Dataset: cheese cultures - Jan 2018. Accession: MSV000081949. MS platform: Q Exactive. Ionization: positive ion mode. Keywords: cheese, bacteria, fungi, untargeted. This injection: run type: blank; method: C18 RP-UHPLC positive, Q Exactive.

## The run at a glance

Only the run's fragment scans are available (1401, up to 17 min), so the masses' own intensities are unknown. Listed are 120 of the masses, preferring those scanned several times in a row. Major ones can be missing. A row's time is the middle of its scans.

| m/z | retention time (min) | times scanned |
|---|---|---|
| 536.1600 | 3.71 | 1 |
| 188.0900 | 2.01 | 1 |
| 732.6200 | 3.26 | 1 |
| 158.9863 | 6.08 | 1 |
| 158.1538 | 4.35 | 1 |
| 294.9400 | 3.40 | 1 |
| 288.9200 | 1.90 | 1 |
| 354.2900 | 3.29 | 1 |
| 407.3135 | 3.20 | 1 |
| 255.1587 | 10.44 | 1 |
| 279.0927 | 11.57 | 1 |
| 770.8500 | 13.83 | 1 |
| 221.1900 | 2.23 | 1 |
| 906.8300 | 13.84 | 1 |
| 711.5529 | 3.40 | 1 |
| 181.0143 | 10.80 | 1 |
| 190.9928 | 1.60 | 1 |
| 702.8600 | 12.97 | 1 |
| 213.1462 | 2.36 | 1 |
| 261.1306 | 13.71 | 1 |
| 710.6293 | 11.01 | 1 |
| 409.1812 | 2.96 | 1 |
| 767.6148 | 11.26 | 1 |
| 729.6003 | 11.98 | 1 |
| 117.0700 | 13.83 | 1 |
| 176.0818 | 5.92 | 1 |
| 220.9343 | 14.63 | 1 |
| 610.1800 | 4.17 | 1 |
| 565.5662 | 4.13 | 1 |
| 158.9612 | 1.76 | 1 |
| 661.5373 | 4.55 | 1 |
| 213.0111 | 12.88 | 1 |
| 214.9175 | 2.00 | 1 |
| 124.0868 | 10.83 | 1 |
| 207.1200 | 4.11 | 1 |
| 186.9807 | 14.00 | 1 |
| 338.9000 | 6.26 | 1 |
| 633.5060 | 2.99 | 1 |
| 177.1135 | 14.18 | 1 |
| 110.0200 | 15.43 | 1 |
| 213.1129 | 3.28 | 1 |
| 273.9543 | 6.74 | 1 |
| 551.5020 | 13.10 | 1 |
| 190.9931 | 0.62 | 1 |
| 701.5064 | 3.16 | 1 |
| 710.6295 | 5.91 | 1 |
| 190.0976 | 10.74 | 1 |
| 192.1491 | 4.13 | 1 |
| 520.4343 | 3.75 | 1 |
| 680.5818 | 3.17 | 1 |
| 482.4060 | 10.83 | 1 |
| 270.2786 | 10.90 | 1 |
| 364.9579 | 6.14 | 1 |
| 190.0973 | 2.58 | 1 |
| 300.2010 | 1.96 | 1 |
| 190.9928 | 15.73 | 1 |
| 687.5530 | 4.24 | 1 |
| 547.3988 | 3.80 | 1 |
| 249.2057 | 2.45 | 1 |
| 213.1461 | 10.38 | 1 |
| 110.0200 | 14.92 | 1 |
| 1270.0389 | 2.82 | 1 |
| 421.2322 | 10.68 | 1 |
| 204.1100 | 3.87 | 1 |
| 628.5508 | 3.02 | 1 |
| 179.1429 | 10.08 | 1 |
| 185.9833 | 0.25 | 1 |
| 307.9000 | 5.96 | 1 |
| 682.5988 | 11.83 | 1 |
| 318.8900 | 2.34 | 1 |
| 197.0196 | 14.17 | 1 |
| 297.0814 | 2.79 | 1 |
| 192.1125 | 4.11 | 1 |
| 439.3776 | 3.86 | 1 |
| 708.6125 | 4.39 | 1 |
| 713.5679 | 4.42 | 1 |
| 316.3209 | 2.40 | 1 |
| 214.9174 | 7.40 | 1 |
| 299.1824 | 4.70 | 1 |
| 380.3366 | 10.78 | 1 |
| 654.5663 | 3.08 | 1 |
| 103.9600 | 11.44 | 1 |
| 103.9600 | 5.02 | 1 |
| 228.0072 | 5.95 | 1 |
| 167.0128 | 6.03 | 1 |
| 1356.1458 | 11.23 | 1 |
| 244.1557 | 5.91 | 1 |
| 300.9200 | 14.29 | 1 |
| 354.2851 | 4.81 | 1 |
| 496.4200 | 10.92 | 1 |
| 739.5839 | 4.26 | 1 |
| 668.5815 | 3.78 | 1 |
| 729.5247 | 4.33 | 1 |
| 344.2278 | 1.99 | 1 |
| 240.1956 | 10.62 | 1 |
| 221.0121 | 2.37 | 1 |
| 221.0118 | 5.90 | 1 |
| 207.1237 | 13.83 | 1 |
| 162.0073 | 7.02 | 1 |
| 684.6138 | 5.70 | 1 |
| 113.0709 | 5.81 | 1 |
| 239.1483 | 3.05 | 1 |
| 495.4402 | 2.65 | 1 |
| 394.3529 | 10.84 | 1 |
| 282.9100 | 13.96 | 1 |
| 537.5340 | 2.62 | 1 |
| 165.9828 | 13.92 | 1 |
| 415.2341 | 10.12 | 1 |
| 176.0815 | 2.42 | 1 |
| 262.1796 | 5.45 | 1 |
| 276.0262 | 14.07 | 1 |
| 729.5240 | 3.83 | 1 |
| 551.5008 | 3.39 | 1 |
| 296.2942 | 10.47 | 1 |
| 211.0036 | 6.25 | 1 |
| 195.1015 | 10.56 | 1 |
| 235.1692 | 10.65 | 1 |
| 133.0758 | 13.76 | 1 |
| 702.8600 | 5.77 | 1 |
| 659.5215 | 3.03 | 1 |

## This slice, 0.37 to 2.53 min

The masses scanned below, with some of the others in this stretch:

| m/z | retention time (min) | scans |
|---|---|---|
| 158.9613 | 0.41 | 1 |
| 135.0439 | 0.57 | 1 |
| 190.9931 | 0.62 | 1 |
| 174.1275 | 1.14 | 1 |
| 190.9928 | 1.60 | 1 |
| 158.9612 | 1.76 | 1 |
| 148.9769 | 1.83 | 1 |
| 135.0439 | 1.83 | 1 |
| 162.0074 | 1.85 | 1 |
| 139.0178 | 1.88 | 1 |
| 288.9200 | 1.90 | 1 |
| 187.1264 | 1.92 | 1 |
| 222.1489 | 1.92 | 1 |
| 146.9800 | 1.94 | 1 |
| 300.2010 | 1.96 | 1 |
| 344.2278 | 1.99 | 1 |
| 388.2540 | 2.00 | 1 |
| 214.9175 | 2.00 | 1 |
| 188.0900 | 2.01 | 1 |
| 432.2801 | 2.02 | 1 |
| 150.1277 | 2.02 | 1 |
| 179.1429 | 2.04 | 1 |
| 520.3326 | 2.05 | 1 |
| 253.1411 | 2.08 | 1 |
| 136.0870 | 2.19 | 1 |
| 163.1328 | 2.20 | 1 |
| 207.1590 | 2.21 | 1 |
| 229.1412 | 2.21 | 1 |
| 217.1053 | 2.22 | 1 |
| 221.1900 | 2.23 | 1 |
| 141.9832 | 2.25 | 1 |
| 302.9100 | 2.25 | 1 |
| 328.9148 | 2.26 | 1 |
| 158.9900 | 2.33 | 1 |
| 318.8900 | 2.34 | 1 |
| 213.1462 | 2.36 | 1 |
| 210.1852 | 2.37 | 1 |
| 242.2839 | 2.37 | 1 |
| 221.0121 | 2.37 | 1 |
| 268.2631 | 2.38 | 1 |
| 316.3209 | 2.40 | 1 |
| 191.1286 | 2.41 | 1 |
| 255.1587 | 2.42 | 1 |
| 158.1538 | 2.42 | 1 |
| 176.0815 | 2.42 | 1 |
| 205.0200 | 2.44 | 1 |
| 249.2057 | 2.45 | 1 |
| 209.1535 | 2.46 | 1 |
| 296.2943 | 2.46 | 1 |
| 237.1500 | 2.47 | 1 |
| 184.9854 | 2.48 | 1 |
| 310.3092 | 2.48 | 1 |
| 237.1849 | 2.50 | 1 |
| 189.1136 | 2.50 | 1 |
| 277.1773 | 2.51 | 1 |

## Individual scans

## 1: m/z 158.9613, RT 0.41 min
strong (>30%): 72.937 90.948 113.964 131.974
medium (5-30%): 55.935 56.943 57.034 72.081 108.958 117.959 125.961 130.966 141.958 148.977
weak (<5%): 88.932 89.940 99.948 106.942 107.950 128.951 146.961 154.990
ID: Likely salt cluster ion. Confidence 0.80.

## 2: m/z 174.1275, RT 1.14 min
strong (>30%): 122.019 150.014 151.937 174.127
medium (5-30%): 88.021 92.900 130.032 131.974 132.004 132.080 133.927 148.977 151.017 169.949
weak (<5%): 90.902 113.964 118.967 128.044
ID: Ion formula probably C12H16N+. This spectrum alone may not be enough to confirm it. Some main peaks are unassigned, so the spectrum may be mixed.

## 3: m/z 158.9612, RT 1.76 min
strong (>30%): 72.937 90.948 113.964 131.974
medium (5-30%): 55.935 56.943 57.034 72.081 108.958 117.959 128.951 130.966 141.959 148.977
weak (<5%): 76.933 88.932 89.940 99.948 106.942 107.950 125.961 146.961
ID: Likely inorganic or metal-containing ion. Confidence 0.80.

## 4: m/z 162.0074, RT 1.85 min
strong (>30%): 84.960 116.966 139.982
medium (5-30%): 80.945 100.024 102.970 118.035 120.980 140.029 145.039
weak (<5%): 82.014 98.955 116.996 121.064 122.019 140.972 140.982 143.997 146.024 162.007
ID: Likely inorganic or metal-containing ion. Confidence 0.80.

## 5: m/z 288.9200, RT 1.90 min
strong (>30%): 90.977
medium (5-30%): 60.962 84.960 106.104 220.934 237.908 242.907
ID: Likely inorganic or metal-containing ion. Confidence 0.80.

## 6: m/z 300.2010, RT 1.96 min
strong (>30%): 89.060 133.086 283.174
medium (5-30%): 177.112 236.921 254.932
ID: [M+NH4]+ of C12H26O7, probably Hexaethylene glycol, OCCOCCOCCOCCOCCOCCO. Confidence 0.77.
Peak formulas, by exact mass: 89.060 C4H9O2+ (*CCOCCO); 133.086 C6H13O3+ (*CCOCCOCCO); 283.174 C12H27O7+ (loss of NH3)
Possible structures for C12H26O7 [M+NH4]+ (probability): 77% Hexaethylene glycol, OCCOCCOCCOCCOCCOCCO; 23% something else

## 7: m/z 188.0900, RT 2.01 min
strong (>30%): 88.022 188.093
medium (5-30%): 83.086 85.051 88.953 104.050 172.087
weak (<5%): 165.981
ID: Low-mass fragments fit 83.086 C6H11+.

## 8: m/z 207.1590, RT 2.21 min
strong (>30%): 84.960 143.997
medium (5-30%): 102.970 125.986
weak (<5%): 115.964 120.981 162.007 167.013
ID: Ion formula probably C10H23O4+. This spectrum alone may not be enough to confirm it. Some main peaks are unassigned, so the spectrum may be mixed.

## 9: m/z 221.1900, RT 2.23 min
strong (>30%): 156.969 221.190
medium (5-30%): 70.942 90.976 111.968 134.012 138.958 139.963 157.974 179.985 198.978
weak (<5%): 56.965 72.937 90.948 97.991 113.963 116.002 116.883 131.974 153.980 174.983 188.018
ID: Likely inorganic or metal-containing ion. Confidence 0.80.

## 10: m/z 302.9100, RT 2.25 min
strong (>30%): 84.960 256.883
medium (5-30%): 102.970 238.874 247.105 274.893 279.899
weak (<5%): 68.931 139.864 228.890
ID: Likely inorganic or metal-containing ion. Confidence 0.80.

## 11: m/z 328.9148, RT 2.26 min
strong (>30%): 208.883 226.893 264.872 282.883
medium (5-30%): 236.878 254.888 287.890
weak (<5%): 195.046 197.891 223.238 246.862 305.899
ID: Likely inorganic or metal-containing ion. Confidence 0.80.

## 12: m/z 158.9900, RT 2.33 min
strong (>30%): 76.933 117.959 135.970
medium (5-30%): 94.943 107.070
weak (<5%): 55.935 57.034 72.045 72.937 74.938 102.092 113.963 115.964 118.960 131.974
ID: Likely inorganic or metal-containing ion. Confidence 0.80.

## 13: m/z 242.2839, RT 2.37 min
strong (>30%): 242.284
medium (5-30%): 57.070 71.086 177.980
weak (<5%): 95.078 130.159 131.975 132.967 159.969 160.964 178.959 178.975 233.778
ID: Composition C16H36N+; not identified further.

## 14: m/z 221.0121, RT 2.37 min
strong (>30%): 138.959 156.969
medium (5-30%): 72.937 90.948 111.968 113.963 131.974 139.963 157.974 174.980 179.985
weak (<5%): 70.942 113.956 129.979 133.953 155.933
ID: Likely inorganic or metal-containing ion. Confidence 0.80.

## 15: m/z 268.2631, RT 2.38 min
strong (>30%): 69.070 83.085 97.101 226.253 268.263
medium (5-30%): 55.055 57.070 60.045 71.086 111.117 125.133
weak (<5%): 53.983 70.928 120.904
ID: Ion C17H34NO+, likely [M+H]+ of C17H33NO; structure open. Confidence 0.78.
Peak formulas, by exact mass: 55.055 C4H7+; 57.070 C4H9+; 60.045 C2H6NO+; 69.070 C5H9+ (loss of C12H25NO); 71.086 C5H11+ (loss of C12H23NO); 83.085 C6H11+ (loss of C11H23NO); 97.101 C7H13+ (loss of C10H21NO); 111.117 C8H15+ (loss of C9H19NO); 125.133 C9H17+ (loss of C8H17NO); 226.253 C15H32N+ (loss of C2H2O); 268.263 C17H34NO+ (precursor)
Possible structures for C17H33NO [M+H]+ (probability): 26% N-[(E)-pentadec-2-enyl]acetamide, CCCCCCCCCCCCC=CCNC(C)=O; 74% something else

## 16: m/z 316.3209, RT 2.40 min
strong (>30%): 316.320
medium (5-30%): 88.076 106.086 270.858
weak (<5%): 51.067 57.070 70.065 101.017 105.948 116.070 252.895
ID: Ion formula probably C19H42NO2+. Confidence 0.75.
Peak formulas, by exact mass: 57.070 C4H9+; 70.065 C4H8N+; 88.076 C4H10NO+; 106.086 C4H12NO2+; 316.320 C19H42NO2+ (precursor)

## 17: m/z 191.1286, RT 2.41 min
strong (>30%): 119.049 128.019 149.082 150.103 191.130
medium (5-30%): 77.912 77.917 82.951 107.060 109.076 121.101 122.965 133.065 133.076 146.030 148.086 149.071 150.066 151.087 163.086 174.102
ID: Ion formula probably C10H15N4+. This spectrum alone may not be enough to confirm it. Confidence 0.61.
Peak formulas, by exact mass: 107.060 C6H7N2+ (loss of C4H8N2); 109.076 C6H9N2+ (loss of C4H6N2); 133.076 C8H9N2+ (loss of C2H6N2); 148.086 C8H10N3+ (loss of C2H5N); 149.082 C7H9N4+ (loss of C3H6); 150.103 C8H12N3+ (loss of C2H3N); 174.102 C10H12N3+ (loss of NH3); 191.130 C10H15N4+ (precursor)

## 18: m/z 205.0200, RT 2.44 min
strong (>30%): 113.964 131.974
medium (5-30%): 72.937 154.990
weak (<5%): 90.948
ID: Likely inorganic or metal-containing ion. Confidence 0.80.

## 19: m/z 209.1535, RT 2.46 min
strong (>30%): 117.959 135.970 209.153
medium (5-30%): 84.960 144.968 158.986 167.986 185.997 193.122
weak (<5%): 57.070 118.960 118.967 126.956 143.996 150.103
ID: Ion formula probably C13H21O2+. This spectrum alone may not be enough to confirm it. Some main peaks are unassigned, so the spectrum may be mixed.

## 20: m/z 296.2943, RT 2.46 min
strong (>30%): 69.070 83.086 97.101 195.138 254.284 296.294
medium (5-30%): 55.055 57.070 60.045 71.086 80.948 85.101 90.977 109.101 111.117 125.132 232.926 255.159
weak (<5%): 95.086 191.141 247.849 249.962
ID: Ion formula probably C19H38NO+. Confidence 0.51.
Peak formulas, by exact mass: 55.055 C4H7+; 57.070 C4H9+; 60.045 C2H6NO+; 69.070 C5H9+; 71.086 C5H11+; 83.086 C6H11+; 85.101 C6H13+; 95.086 C7H11+; 97.101 C7H13+ (loss of C12H25NO); 109.101 C8H13+ (loss of C11H25NO); 111.117 C8H15+ (loss of C11H23NO); 125.132 C9H17+ (loss of C10H21NO); 254.284 C17H36N+ (loss of C2H2O); 296.294 C19H38NO+ (precursor)

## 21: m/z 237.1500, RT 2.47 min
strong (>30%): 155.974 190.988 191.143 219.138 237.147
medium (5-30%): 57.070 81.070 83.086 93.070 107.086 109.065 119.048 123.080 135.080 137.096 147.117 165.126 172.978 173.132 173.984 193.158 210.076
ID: Ion formula probably C14H21O3+. Confidence 0.81.
Peak formulas, by exact mass: 57.070 C4H9+ (loss of C10H12O3); 81.070 C6H9+ (loss of C8H12O3); 83.086 C6H11+ (loss of C8H10O3); 93.070 C7H9+ (loss of C7H12O3); 107.086 C8H11+ (loss of C6H10O3); 109.065 C7H9O+ (loss of C7H12O2); 119.048 C8H7O+ (loss of C6H14O2); 123.080 C8H11O+ (loss of C6H10O2); 135.080 C9H11O+ (loss of C5H10O2); 137.096 C9H13O+ (loss of C5H8O2); 147.117 C11H15+ (loss of C3H6O3); 165.126 C11H17O+ (loss of C3H4O2); 173.132 C13H17+ (loss of CH2O2 + H2O); 191.143 C13H19O+ (loss of CH2O2); 193.158 C13H21O+ (loss of CO2); 219.138 C14H19O2+ (loss of H2O); 237.147 C14H21O3+ (precursor)

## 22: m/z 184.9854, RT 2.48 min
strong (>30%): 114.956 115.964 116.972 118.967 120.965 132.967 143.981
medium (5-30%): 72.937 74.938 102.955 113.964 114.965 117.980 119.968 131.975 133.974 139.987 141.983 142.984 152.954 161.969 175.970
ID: Likely inorganic or metal-containing ion. Confidence 0.80.

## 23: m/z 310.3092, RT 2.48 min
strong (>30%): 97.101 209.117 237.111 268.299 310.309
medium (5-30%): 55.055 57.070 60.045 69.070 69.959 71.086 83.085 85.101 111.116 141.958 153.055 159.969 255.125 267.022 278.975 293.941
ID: Ion C20H40NO+, likely [M+H]+ of C20H39NO; structure open. Confidence 0.79.
Peak formulas, by exact mass: 55.055 C4H7+; 57.070 C4H9+; 60.045 C2H6NO+; 69.070 C5H9+; 71.086 C5H11+; 83.085 C6H11+; 85.101 C6H13+; 97.101 C7H13+; 111.116 C8H15+ (loss of C12H25NO); 268.299 C18H38N+ (loss of C2H2O); 310.309 C20H40NO+ (precursor)

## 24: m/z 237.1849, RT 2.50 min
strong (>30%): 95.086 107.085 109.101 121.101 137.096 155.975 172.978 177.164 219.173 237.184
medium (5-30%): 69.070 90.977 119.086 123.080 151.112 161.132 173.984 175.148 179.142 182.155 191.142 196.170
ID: Ion C15H25O2+, likely [M+H]+ of C15H24O2; structure open. Confidence 0.87.
Peak formulas, by exact mass: 69.070 C5H9+ (loss of C10H16O2); 95.086 C7H11+ (loss of C8H14O2); 107.085 C8H11+ (loss of C7H14O2); 109.101 C8H13+ (loss of C7H12O2); 119.086 C9H11+ (loss of C6H14O2); 121.101 C9H13+ (loss of C6H12O2); 123.080 C8H11O+ (loss of C7H14O); 137.096 C9H13O+ (loss of C6H12O); 151.112 C10H15O+ (loss of C5H10O); 161.132 C12H17+ (loss of C3H8O2); 175.148 C13H19+ (loss of C2H6O2); 177.164 C13H21+ (loss of C2H4O2); 179.142 C12H19O+ (loss of C3H6O); 191.142 C13H19O+ (loss of C2H6O); 219.173 C15H23O+ (loss of H2O); 237.184 C15H25O2+ (precursor)

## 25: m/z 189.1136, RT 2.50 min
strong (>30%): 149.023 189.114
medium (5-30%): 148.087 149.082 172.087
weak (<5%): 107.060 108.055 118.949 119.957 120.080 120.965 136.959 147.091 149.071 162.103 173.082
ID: Composition C10H13N4+; not identified further. Confidence 0.99.
Peak formulas, by exact mass: 107.060 C6H7N2+ (loss of C4H6N2); 108.055 C5H6N3+ (loss of C5H7N); 120.080 C8H10N+ (loss of C2H3N3); 147.091 C9H11N2+ (loss of CH2N2); 148.087 C8H10N3+ (loss of C2H3N); 149.082 C7H9N4+ (loss of C3H4); 162.103 C9H12N3+ (loss of HCN); 172.087 C10H10N3+ (loss of NH3); 173.082 C9H9N4+ (loss of CH4); 189.114 C10H13N4+ (precursor)

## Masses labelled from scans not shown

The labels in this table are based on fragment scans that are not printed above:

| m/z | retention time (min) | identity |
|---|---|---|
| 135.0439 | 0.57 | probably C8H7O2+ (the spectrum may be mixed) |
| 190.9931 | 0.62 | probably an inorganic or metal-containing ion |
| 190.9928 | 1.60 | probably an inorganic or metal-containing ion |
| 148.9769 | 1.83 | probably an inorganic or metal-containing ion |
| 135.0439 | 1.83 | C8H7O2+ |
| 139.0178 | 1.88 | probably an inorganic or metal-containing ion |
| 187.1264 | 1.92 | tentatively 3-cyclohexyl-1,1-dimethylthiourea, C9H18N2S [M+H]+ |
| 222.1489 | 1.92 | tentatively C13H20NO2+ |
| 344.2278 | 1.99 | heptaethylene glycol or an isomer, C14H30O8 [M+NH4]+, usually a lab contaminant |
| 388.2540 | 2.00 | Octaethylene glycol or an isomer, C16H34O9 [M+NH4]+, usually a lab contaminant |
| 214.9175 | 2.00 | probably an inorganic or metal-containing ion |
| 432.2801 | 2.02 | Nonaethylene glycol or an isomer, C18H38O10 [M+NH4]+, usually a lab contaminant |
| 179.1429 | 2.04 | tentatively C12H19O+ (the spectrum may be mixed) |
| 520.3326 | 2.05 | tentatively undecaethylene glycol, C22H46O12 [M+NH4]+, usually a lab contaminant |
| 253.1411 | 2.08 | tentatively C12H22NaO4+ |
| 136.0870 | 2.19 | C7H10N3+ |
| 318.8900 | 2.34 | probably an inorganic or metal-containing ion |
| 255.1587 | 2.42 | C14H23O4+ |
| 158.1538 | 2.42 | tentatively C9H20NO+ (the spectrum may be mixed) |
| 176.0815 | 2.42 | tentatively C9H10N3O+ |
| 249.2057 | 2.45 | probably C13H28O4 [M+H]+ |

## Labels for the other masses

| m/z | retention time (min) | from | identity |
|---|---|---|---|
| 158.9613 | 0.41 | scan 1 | probably a salt cluster ion |
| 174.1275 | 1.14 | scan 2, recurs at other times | tentatively C12H16N+ (the spectrum may be mixed) (perhaps background, or a peak's tail) |
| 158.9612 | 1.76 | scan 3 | probably an inorganic or metal-containing ion |
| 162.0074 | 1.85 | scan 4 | probably an inorganic or metal-containing ion |
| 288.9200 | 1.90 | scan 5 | probably an inorganic or metal-containing ion |
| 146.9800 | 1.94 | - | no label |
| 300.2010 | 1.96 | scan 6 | likely Hexaethylene glycol, C12H26O7 [M+NH4]+, usually a lab contaminant |
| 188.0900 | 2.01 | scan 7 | no label |
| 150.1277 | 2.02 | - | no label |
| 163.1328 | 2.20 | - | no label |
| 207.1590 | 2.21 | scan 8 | tentatively C10H23O4+ (the spectrum may be mixed) |
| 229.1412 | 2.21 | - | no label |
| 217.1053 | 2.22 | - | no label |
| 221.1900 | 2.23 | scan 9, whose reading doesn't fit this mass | no label |
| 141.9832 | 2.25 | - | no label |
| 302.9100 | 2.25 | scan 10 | probably an inorganic or metal-containing ion |
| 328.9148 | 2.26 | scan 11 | probably an inorganic or metal-containing ion |
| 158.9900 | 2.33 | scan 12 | probably an inorganic or metal-containing ion |
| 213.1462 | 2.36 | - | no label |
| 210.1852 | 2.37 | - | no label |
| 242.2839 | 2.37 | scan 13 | probably C16H36N+ |
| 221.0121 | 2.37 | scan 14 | probably an inorganic or metal-containing ion |
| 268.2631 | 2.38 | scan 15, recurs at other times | probably C17H33NO [M+H]+ (perhaps background, or a peak's tail) |
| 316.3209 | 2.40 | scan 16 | tentatively C19H42NO2+ |
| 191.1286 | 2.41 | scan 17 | tentatively C10H15N4+ |
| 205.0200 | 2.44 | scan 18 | probably an inorganic or metal-containing ion |
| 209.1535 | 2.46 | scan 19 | tentatively C13H21O2+ (the spectrum may be mixed) |
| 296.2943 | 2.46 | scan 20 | tentatively C19H38NO+ |
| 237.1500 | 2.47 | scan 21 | tentatively C14H21O3+ |
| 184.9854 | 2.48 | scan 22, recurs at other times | probably an inorganic or metal-containing ion (perhaps background, or a peak's tail) |
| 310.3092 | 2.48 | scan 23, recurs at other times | probably C20H39NO [M+H]+ (perhaps background, or a peak's tail) |
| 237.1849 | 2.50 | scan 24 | probably C15H24O2 [M+H]+ |
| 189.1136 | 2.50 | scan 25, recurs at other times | C10H13N4+ (perhaps background, or a peak's tail) |
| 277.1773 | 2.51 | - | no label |